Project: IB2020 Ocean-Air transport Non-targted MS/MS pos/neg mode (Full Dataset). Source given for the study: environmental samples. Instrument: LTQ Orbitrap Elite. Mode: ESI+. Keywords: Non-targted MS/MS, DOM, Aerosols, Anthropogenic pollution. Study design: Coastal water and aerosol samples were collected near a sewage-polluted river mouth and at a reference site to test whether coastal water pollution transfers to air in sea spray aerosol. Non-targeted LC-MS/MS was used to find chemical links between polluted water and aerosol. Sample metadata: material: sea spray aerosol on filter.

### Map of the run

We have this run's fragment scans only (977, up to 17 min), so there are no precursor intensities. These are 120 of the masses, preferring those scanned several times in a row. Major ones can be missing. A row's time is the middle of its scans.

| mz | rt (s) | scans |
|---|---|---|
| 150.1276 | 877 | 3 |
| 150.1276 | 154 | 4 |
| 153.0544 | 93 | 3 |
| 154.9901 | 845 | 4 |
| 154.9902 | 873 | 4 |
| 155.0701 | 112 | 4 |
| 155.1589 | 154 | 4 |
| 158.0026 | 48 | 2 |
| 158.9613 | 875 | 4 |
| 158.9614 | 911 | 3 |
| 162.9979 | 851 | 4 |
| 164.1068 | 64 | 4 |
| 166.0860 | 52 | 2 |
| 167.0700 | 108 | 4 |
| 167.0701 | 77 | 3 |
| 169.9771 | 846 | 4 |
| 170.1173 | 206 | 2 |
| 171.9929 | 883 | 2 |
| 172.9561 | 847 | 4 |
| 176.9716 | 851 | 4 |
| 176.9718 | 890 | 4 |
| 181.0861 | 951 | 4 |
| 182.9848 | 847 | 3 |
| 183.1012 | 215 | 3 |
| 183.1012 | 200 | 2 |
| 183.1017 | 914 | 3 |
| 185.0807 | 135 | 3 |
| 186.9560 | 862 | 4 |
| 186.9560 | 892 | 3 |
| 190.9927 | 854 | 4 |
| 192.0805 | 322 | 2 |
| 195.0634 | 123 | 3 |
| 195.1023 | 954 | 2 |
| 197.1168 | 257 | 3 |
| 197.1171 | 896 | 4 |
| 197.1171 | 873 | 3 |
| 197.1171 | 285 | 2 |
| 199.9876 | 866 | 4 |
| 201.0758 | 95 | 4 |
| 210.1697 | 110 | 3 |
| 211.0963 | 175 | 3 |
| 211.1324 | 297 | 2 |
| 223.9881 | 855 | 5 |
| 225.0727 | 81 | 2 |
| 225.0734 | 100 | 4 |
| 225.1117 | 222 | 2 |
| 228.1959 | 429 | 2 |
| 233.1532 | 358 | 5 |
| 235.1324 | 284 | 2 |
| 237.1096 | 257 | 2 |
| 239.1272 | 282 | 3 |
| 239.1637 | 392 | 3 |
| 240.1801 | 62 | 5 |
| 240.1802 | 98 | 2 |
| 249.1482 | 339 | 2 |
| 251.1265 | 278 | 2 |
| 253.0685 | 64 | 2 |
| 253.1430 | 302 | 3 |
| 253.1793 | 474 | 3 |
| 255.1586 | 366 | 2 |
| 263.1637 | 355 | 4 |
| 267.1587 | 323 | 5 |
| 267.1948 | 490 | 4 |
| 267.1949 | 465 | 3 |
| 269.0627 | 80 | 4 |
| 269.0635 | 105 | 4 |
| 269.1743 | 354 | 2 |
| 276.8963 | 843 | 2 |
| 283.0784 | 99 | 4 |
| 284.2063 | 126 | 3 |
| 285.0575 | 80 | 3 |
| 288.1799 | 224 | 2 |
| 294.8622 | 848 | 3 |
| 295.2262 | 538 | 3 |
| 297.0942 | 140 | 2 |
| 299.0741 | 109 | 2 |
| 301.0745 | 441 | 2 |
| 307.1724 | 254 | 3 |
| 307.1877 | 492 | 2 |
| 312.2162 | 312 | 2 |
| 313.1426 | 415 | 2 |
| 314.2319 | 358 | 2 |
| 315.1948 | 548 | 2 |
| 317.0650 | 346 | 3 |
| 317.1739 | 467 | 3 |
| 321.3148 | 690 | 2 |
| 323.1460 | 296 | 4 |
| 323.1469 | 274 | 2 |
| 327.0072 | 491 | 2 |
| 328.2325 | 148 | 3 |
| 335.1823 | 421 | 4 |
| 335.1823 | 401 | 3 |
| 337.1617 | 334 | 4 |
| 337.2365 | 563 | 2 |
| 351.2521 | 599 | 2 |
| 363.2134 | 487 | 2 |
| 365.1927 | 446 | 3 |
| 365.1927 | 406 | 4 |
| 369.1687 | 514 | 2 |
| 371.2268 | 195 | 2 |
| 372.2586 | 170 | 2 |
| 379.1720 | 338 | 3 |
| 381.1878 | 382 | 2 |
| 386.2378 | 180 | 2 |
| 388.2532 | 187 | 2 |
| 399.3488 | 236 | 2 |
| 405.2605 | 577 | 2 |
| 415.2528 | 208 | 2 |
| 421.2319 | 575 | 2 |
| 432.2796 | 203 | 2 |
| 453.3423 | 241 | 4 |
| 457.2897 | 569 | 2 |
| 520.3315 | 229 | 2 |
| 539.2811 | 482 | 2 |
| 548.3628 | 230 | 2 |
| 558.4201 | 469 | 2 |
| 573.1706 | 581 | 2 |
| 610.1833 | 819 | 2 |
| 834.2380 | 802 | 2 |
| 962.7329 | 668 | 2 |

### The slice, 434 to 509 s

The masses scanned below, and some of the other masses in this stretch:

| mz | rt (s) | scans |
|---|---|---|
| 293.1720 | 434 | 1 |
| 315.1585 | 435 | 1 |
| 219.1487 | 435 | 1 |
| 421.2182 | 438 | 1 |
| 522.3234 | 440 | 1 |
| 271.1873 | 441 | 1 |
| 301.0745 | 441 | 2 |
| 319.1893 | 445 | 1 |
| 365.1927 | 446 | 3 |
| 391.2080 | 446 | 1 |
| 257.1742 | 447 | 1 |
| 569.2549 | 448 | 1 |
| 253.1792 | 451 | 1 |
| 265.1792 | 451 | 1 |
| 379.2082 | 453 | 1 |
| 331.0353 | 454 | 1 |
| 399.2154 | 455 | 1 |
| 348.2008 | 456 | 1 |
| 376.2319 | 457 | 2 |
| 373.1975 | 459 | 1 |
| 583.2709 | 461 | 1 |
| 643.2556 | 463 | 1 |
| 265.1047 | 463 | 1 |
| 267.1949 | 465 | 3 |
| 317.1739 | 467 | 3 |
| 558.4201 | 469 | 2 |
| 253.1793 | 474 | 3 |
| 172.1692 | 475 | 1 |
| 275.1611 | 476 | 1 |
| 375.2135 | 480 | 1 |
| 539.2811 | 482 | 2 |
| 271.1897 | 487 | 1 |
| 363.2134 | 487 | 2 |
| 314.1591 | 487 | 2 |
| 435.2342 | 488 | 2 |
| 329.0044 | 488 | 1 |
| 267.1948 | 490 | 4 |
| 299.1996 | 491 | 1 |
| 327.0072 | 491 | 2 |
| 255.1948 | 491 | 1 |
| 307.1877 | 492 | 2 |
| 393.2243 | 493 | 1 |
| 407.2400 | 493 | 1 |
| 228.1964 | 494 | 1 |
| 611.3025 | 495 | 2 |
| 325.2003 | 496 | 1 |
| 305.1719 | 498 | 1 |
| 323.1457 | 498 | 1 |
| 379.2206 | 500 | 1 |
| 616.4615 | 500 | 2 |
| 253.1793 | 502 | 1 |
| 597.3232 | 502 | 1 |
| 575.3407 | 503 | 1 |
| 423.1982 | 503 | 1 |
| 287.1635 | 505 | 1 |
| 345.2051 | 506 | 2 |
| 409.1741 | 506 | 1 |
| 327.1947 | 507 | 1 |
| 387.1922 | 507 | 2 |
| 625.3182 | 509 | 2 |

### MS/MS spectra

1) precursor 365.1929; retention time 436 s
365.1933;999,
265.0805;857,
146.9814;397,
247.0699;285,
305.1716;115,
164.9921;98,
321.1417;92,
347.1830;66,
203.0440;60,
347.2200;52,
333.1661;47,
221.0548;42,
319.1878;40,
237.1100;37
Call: Best ion formula, uncertain: C18H30NaO6+. This scan alone may not settle the call.

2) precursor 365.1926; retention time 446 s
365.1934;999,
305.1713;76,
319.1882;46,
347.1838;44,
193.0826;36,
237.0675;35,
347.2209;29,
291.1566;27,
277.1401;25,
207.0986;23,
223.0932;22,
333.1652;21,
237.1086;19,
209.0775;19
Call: Likely formula C18H30O6 ([M+Na]+, ion C18H30NaO6+). (p = 0.76).
Peak assignments:
- 193.0826: C9H14NaO3+
- 207.0986: C10H16NaO3+
- 209.0775: C9H14NaO4+
- 223.0932: C10H16NaO4+
- 237.1086: C11H18NaO4+
- 277.1401: C14H22NaO4+ loss of C4H8O2
- 291.1566: C15H24NaO4+ loss of C3H6O2
- 305.1713: C16H26NaO4+ loss of C2H4O2
- 319.1882: C17H28NaO4+ loss of CH2O2
- 333.1652: C17H26NaO5+ loss of CH4O
- 365.1934: C18H30NaO6+ (precursor)

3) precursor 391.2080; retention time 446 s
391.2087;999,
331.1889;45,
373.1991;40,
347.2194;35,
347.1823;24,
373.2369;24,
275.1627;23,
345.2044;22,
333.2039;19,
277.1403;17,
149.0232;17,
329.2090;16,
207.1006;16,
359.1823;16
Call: Best ion formula, uncertain: C20H32NaO6+. (p = 0.83).
Peak assignments:
- 149.0232: C8H5O3+
- 207.1006: C12H15O3+
- 275.1627: C17H23O3+
- 277.1403: C14H22NaO4+
- 329.2090: C19H30NaO3+ loss of CH2O3
- 331.1889: C20H27O4+
- 347.1823: C18H28NaO5+ loss of C2H4O
- 347.2194: C19H32NaO4+ loss of CO2
- 359.1823: C19H28NaO5+ loss of CH4O
- 391.2087: C20H32NaO6+ (precursor)

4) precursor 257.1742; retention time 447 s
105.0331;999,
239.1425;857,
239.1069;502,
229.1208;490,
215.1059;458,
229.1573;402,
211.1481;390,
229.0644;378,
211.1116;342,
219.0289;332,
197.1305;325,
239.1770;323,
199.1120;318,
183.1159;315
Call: Best ion formula, uncertain: C14H25O4+. The call may need more than this one scan.

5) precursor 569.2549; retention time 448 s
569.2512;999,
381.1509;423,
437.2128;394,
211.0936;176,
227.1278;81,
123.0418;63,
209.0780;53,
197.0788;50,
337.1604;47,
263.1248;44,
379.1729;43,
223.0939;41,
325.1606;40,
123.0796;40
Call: Neutral losses: C5H8O4 to 437.2128. Tentative formulas, best first: C26H42NaO12+ 0.27. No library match.

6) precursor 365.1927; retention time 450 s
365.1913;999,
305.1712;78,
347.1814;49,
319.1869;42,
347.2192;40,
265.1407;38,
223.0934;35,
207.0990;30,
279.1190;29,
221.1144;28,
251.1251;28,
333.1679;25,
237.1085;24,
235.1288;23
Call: Best ion formula, uncertain: C18H30NaO6+. (p = 0.58).
Peak assignments:
- 207.0990: C10H16NaO3+
- 221.1144: C11H18NaO3+
- 223.0934: C10H16NaO4+
- 235.1288: C12H20NaO3+
- 237.1085: C11H18NaO4+
- 251.1251: C12H20NaO4+
- 265.1407: C13H22NaO4+
- 279.1190: C13H20NaO5+ loss of C5H10O
- 305.1712: C16H26NaO4+ loss of C2H4O2
- 319.1869: C17H28NaO4+ loss of CH2O2
- 347.1814: C18H28NaO5+ loss of H2O
- 365.1913: C18H30NaO6+ (precursor)

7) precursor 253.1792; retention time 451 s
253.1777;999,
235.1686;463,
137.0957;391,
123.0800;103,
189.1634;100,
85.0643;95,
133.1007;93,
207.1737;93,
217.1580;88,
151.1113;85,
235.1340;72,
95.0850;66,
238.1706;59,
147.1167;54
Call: Level 3: related to the [M+H-H2O]+ ion of 5-hydroxyculmorin, CC1(C)C(O)CCC2(C)C3C(O)CC2(C)C(O)C31, with +O (+15.9949 Da). (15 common, 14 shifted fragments) That gives C15H25O3+. Likely change: an extra oxygen (hydroxylated or oxidized form). Treat the relationship as a lead only.
Peak assignments:
- 85.0643: C5H9O+
- 95.0850: C7H11+
- 123.0800: C8H11O+
- 133.1007: C10H13+
- 137.0957: C9H13O+
- 147.1167: C11H15+
- 151.1113: C10H15O+
- 207.1737: C14H23O+ loss of CH2O2
- 217.1580: C15H21O+ loss of 2 H2O
- 235.1686: C15H23O2+ loss of H2O
- 253.1777: C15H25O3+ (precursor)

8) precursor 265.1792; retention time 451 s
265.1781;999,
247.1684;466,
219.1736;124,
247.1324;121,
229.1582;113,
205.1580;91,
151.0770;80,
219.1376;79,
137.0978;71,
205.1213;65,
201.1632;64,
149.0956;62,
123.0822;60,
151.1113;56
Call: Ion formula C16H25O3+; adduct and structure open. (p = 0.98).
Candidates for C16H24O3 [M+H]+, with the chance of each:
- dinor-OPDA, CCC=CCC1C(=O)C=CC1CCCCCC(=O)O, p=7%
- not listed, p=93%
Peak assignments:
- 149.0956: C10H13O+
- 151.1113: C10H15O+
- 201.1632: C15H21+ loss of CH2O2 + H2O
- 205.1213: C13H17O2+ loss of C3H8O
- 205.1580: C14H21O+ loss of C2H4O2
- 219.1376: C14H19O2+ loss of C2H6O
- 219.1736: C15H23O+ loss of CH2O2
- 229.1582: C16H21O+ loss of 2 H2O
- 247.1684: C16H23O2+ loss of H2O
- 265.1781: C16H25O3+ (precursor)

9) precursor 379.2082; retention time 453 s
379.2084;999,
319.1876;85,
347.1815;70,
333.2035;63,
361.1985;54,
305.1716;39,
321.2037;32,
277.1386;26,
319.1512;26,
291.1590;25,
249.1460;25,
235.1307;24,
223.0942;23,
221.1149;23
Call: Best ion formula, uncertain: C19H32NaO6+. (p = 0.63).
Peak assignments:
- 221.1149: C11H18NaO3+
- 223.0942: C10H16NaO4+
- 235.1307: C12H20NaO3+
- 249.1460: C13H22NaO3+
- 291.1590: C17H23O4+
- 305.1716: C16H26NaO4+ loss of C3H6O2
- 319.1512: C16H24NaO5+ loss of C3H8O
- 319.1876: C17H28NaO4+ loss of C2H4O2
- 321.2037: C17H30NaO4+ loss of C2H2O2
- 333.2035: C18H30NaO4+ loss of CH2O2
- 347.1815: C18H28NaO5+ loss of CH4O
- 361.1985: C19H30NaO5+ loss of H2O
- 379.2084: C19H32NaO6+ (precursor)

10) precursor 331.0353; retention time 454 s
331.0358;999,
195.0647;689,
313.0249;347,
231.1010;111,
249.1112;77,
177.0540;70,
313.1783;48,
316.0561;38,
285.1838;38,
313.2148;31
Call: Neutral losses: H2O to 313.0249. Tentative formulas, best first: C16H12O6P+ 0.26; C17H12ClO5+ 0.10. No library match.

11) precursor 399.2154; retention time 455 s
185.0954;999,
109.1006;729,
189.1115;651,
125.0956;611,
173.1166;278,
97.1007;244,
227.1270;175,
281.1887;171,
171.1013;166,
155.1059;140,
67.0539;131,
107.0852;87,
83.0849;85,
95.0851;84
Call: Ion formula C24H31O5+; adduct and structure open. (p = 0.97).
Peak assignments:
- 67.0539: C5H7+
- 83.0849: C6H11+
- 95.0851: C7H11+
- 97.1007: C7H13+
- 107.0852: C8H11+
- 109.1006: C8H13+
- 125.0956: C8H13O+
- 155.1059: C9H15O2+
- 171.1013: C9H15O3+
- 173.1166: C9H17O3+
- 185.0954: C13H13O+
- 189.1115: C9H17O4+
- 227.1270: C12H19O4+
- 281.1887: C20H25O+

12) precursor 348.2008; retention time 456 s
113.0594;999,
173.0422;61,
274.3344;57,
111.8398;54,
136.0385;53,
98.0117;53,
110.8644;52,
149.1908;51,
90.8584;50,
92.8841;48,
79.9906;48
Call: Best ion formula, uncertain: C16H30NO7+. (p = 0.74).
Peak assignments:
- 113.0594: C6H9O2+
- 136.0385: C7H6NO2+

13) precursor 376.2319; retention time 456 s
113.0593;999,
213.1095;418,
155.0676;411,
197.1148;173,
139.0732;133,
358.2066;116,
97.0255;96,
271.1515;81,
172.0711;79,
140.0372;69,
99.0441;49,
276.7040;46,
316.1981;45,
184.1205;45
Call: Best ion formula, uncertain: C18H34NO7+. The call may need more than this one scan.

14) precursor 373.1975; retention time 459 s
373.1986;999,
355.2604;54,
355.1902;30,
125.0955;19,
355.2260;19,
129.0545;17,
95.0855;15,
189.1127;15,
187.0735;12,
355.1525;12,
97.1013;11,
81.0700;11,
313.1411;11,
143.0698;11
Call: Ion formula C20H30NaO5+; adduct and structure open. (p = 0.92).
Peak assignments:
- 81.0700: C6H9+
- 95.0855: C7H11+
- 97.1013: C7H13+
- 125.0955: C8H13O+
- 129.0545: C6H9O3+
- 143.0698: C7H11O3+
- 313.1411: C17H22NaO4+ loss of C3H8O
- 373.1986: C20H30NaO5+ (precursor)

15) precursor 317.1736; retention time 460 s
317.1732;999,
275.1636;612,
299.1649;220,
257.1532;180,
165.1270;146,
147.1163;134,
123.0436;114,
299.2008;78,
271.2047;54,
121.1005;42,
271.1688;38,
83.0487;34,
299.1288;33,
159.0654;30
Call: Likely formula C19H24O4 ([M+H]+, ion C19H25O4+). (p = 0.85).
Peak assignments:
- 83.0487: C5H7O+
- 121.1005: C9H13+
- 123.0436: C7H7O2+
- 147.1163: C11H15+
- 159.0654: C7H11O4+
- 165.1270: C11H17O+
- 257.1532: C17H21O2+ loss of C2H4O2
- 271.1688: C18H23O2+ loss of CH2O2
- 275.1636: C17H23O3+ loss of C2H2O
- 317.1732: C19H25O4+ (precursor)

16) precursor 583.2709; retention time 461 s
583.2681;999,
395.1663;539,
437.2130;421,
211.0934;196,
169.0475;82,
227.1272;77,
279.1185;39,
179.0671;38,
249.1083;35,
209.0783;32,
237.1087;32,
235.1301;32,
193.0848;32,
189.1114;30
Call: Best ion formula, uncertain: C27H44NaO12+. (p = 0.51).
Peak assignments:
- 169.0475: C6H10NaO4+
- 179.0671: C8H12NaO3+
- 189.1114: C9H17O4+
- 193.0848: C11H13O3+
- 209.0783: C9H14NaO4+
- 211.0934: C9H16NaO4+
- 227.1272: C12H19O4+
- 235.1301: C12H20NaO3+
- 237.1087: C11H18NaO4+
- 249.1083: C12H18NaO4+
- 279.1185: C13H20NaO5+
- 395.1663: C18H28NaO8+
- 437.2130: C21H34NaO8+
- 583.2681: C27H44NaO12+ (precursor)

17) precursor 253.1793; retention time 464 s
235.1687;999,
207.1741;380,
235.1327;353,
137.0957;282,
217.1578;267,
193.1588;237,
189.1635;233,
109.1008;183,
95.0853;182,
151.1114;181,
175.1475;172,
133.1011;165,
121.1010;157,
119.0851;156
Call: Neutral losses: H2O to 235.1687, 2 H2O to 217.1578, CH2O2 to 207.1741, C2H4O2 to 193.1588. Low-mass fragments fit 151.1114 C10H15O+, 137.0957 C9H13O+, 133.1011 C10H13+, 121.1010 C9H13+, 119.0851 C9H11+, 109.1008 C8H13+, 95.0853 C7H11+. No formula scored well. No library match.

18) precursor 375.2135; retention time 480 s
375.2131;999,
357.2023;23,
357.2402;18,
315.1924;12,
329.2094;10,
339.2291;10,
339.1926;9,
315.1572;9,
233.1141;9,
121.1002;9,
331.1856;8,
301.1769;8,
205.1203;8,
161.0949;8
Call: Likely formula C20H32O5 ([M+Na]+, ion C20H32NaO5+). (p = 0.90).
Candidates for C20H32O5 [M+Na]+, with the chance of each:
- Neorustmicin D, CCC1OC(=O)C(C)C(O)C(=O)CC(C)=CC(C)C(O)C(C)=CC1C, p=7%
- Thromboxane A2, CCCCCC(O)C=CC1OC2CC(O2)C1CC=CCCCC(=O)O, p=6%
- not listed, p=87%
Peak assignments:
- 121.1002: C9H13+
- 161.0949: C11H13O+
- 205.1203: C11H18NaO2+
- 233.1141: C12H18NaO3+
- 301.1769: C17H26NaO3+ loss of C3H6O2
- 315.1924: C18H28NaO3+ loss of C2H4O2
- 357.2023: C20H30NaO4+ loss of H2O
- 375.2131: C20H32NaO5+ (precursor)

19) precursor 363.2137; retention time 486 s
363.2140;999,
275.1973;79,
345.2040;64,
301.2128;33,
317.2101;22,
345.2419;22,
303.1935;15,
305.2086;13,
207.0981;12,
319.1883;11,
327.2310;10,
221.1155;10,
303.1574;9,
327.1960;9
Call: Best ion formula, uncertain: C19H32NaO5+. (p = 0.71).
Peak assignments:
- 207.0981: C10H16NaO3+
- 275.1973: C16H28NaO2+ loss of C3H4O3
- 301.2128: C18H30NaO2+ loss of CH2O3
- 303.1935: C19H27O3+
- 305.2086: C17H30NaO3+ loss of C2H2O2
- 363.2140: C19H32NaO5+ (precursor)

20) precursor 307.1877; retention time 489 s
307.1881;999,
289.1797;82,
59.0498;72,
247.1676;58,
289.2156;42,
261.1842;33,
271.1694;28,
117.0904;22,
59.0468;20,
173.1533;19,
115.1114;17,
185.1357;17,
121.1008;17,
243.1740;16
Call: Likely formula C16H28O4 ([M+Na]+, ion C16H28NaO4+). This scan alone may not settle the call. (p = 0.78).
Peak assignments:
- 59.0498: C3H7O+
- 115.1114: C7H15O+
- 117.0904: C6H13O2+
- 121.1008: C9H13+
- 173.1533: C10H21O2+
- 247.1676: C16H23O2+
- 307.1881: C16H28NaO4+ (precursor)

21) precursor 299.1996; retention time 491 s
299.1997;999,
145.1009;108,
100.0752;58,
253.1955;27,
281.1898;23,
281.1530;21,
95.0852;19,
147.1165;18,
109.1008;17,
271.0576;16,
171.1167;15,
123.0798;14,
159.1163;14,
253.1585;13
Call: Ion formula C20H27O2+; adduct and structure open. (p = 1.00).
Candidates for C20H28O3 [M+H-H2O]+, with the chance of each:
- hydroxyretinoate, CC(C=CC1=C(C)C(O)CCC1(C)C)=CC=CC(C)=CC(=O)O, p=17%
- 5,6-epoxyretinoate, CC(C=CC12OC1(C)CCCC2(C)C)=CC=CC(C)=CC(=O)O, p=6%
- CC(C)(O)c1ccc2c(c1)CCC1C(C)(C(=O)O)CCCC21C, p=5%
- not listed, p=72%
Peak assignments:
- 95.0852: C7H11+
- 109.1008: C8H13+
- 123.0798: C8H11O+
- 145.1009: C11H13+
- 147.1165: C11H15+
- 159.1163: C12H15+
- 171.1167: C13H15+
- 253.1585: C18H21O+ loss of C2H6O
- 281.1898: C20H25O+ loss of H2O
- 299.1997: C20H27O2+ (precursor)

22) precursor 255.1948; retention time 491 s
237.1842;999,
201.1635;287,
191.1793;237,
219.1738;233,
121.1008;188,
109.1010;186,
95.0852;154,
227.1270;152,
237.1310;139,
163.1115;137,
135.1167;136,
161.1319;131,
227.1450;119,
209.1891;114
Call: Ion formula C15H27O3+; adduct and structure open. (p = 1.00).
Peak assignments:
- 95.0852: C7H11+
- 109.1010: C8H13+
- 121.1008: C9H13+
- 135.1167: C10H15+
- 161.1319: C12H17+
- 191.1793: C14H23+ loss of CH2O2 + H2O
- 201.1635: C15H21+ loss of 3 H2O
- 209.1891: C14H25O+ loss of CH2O2
- 219.1738: C15H23O+ loss of 2 H2O
- 237.1842: C15H25O2+ loss of H2O

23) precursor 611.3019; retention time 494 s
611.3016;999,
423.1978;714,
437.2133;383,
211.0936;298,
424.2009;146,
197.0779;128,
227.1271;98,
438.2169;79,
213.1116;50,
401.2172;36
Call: Best ion formula, uncertain: C29H48NaO12+.
Peak assignments:
- 197.0779: C8H14NaO4+
- 211.0936: C9H16NaO4+
- 213.1116: C11H17O4+
- 227.1271: C12H19O4+
- 401.2172: C20H33O8+
- 423.1978: C20H32NaO8+
- 437.2133: C21H34NaO8+
- 611.3016: C29H48NaO12+ (precursor)

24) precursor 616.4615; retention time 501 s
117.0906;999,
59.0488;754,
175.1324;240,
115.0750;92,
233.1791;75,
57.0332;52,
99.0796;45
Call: Likely PPG (10), CC(O)COC(C)COC(C)COC(C)COC(C)COC(C)COC(C)COC(C)COC(C)COC(C)CO (C30H62O11, [M+NH4]+). (p = 0.81).
Candidates for C30H62O11 [M+NH4]+, with the chance of each:
- PPG (10), CC(O)COC(C)COC(C)COC(C)COC(C)COC(C)COC(C)COC(C)COC(C)COC(C)CO, p=81%
- CC(O)COC(C)COC(C)COC(C)COC(C)COCC(C)OCC(C)OCC(C)OCC(C)OCC(C)O, p=6%
- not listed, p=13%
Peak assignments:
- 57.0332: C3H5O+
- 59.0488: C3H7O+
- 99.0796: C6H11O+
- 115.0750: C6H11O2+
- 117.0906: C6H13O2+
- 175.1324: C9H19O3+

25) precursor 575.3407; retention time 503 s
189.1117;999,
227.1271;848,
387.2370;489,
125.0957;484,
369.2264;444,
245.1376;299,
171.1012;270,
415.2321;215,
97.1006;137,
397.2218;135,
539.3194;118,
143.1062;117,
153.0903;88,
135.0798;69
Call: Likely formula C29H50O11 ([M+H]+, ion C29H51O11+). (p = 0.97).
Peak assignments:
- 97.1006: C7H13+
- 125.0957: C8H13O+
- 135.0798: C9H11O+
- 143.1062: C8H15O2+
- 153.0903: C9H13O2+
- 171.1012: C9H15O3+
- 189.1117: C9H17O4+
- 227.1271: C12H19O4+
- 245.1376: C12H21O5+
- 369.2264: C20H33O6+
- 387.2370: C20H35O7+
- 397.2218: C21H33O7+
- 415.2321: C21H35O8+
- 539.3194: C29H47O9+ loss of 2 H2O

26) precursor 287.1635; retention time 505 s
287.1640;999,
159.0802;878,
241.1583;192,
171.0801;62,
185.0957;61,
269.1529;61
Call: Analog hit: 1,4a-dimethyl-9-oxo-7-propan-2-yl-3,4,10,10a-tetrahydro-2H-phenanthrene-1-carboxylic acid | CC(C)c1ccc2c(c1)C(=O)CC1C(C)(C(=O)O)CCCC21C | [M+H]+ | delta -28.0313 | -C2H4. (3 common, 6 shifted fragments) Ion C18H23O3+, neutral C18H22O3. Treat the relationship as a lead only.
Peak assignments:
- 159.0802: C11H11O+
- 171.0801: C12H11O+
- 185.0957: C13H13O+
- 241.1583: C17H21O+ loss of CH2O2
- 287.1640: C18H23O3+ (precursor)

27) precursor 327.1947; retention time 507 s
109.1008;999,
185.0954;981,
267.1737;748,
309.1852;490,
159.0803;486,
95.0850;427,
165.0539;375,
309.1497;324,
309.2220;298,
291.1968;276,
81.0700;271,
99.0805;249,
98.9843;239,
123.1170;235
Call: Ion formula C21H27O3+; adduct and structure open. (p = 0.99).
Peak assignments:
- 81.0700: C6H9+
- 95.0850: C7H11+
- 99.0805: C6H11O+
- 109.1008: C8H13+
- 123.1170: C9H15+
- 159.0803: C11H11O+
- 165.0539: C9H9O3+
- 185.0954: C13H13O+
- 267.1737: C19H23O+ loss of C2H4O2

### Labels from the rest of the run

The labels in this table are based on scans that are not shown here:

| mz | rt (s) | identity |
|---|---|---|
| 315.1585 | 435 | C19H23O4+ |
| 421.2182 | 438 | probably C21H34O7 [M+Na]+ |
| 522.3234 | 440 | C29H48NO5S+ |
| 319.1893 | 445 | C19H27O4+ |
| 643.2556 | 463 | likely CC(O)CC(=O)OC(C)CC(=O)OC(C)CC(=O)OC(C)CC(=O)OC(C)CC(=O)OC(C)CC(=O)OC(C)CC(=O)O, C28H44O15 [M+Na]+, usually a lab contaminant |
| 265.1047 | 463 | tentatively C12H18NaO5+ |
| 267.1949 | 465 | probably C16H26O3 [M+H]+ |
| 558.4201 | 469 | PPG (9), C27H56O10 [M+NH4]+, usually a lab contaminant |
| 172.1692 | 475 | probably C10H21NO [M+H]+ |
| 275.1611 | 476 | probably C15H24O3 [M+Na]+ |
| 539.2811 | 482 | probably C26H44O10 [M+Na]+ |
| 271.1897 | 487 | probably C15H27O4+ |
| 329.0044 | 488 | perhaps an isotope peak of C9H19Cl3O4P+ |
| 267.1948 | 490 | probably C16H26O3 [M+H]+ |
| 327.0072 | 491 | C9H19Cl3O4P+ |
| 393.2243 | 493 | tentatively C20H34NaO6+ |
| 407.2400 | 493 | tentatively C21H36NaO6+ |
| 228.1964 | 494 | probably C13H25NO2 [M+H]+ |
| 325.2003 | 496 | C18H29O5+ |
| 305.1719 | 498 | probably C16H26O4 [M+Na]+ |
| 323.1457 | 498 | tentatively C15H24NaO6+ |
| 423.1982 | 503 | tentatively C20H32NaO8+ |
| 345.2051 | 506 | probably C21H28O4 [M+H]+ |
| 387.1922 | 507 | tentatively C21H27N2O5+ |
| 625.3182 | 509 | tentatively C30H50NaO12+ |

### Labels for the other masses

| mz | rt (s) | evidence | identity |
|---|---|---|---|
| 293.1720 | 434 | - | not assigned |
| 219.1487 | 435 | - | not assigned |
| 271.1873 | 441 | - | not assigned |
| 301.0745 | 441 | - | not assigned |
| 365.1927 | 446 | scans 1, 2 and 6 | probably C18H30O6 [M+Na]+ |
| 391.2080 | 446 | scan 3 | tentatively C20H32NaO6+ |
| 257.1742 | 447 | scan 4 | tentatively C14H25O4+ |
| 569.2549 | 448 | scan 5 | not assigned |
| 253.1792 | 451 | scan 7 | C15H25O3+ |
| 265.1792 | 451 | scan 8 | C16H25O3+ |
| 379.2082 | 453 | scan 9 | tentatively C19H32NaO6+ |
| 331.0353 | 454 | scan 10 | not assigned |
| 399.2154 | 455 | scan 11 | C24H31O5+ |
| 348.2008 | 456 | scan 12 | tentatively C16H30NO7+ |
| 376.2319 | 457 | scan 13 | tentatively C18H34NO7+ |
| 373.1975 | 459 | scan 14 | C20H30NaO5+ |
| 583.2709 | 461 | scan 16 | tentatively C27H44NaO12+ |
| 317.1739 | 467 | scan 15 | probably C19H24O4 [M+H]+ |
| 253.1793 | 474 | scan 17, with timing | probably [M+H]+ of the molecule that gives 275.1611 (C15H24O3) |
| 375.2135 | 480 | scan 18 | probably C20H32O5 [M+Na]+ |
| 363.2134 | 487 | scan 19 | tentatively C19H32NaO5+ |
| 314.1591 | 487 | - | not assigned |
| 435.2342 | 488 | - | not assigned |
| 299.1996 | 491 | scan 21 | C20H27O2+ |
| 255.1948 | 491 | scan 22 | C15H27O3+ |
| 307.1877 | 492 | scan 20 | probably C16H28O4 [M+Na]+ |
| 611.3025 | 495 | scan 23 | tentatively C29H48NaO12+ |
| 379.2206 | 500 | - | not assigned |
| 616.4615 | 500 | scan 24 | likely PPG (10), C30H62O11 [M+NH4]+, usually a lab contaminant |
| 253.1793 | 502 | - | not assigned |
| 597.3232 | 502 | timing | probably [M+Na]+ of the molecule that gives 575.3407 (C29H50O11) |
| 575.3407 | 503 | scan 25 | probably C29H50O11 [M+H]+ |
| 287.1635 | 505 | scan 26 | probably C18H22O3 [M+H]+ |
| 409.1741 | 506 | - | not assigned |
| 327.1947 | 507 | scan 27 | C21H27O3+ |

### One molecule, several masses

- At 476 s, 2 masses probably come from one molecule, C15H24O3: 275.1611 [M+Na]+ and 253.1793 [M+H]+.
- At 503 s, 2 masses probably come from one molecule, C29H50O11: 575.3407 [M+H]+ and 597.3232 [M+Na]+.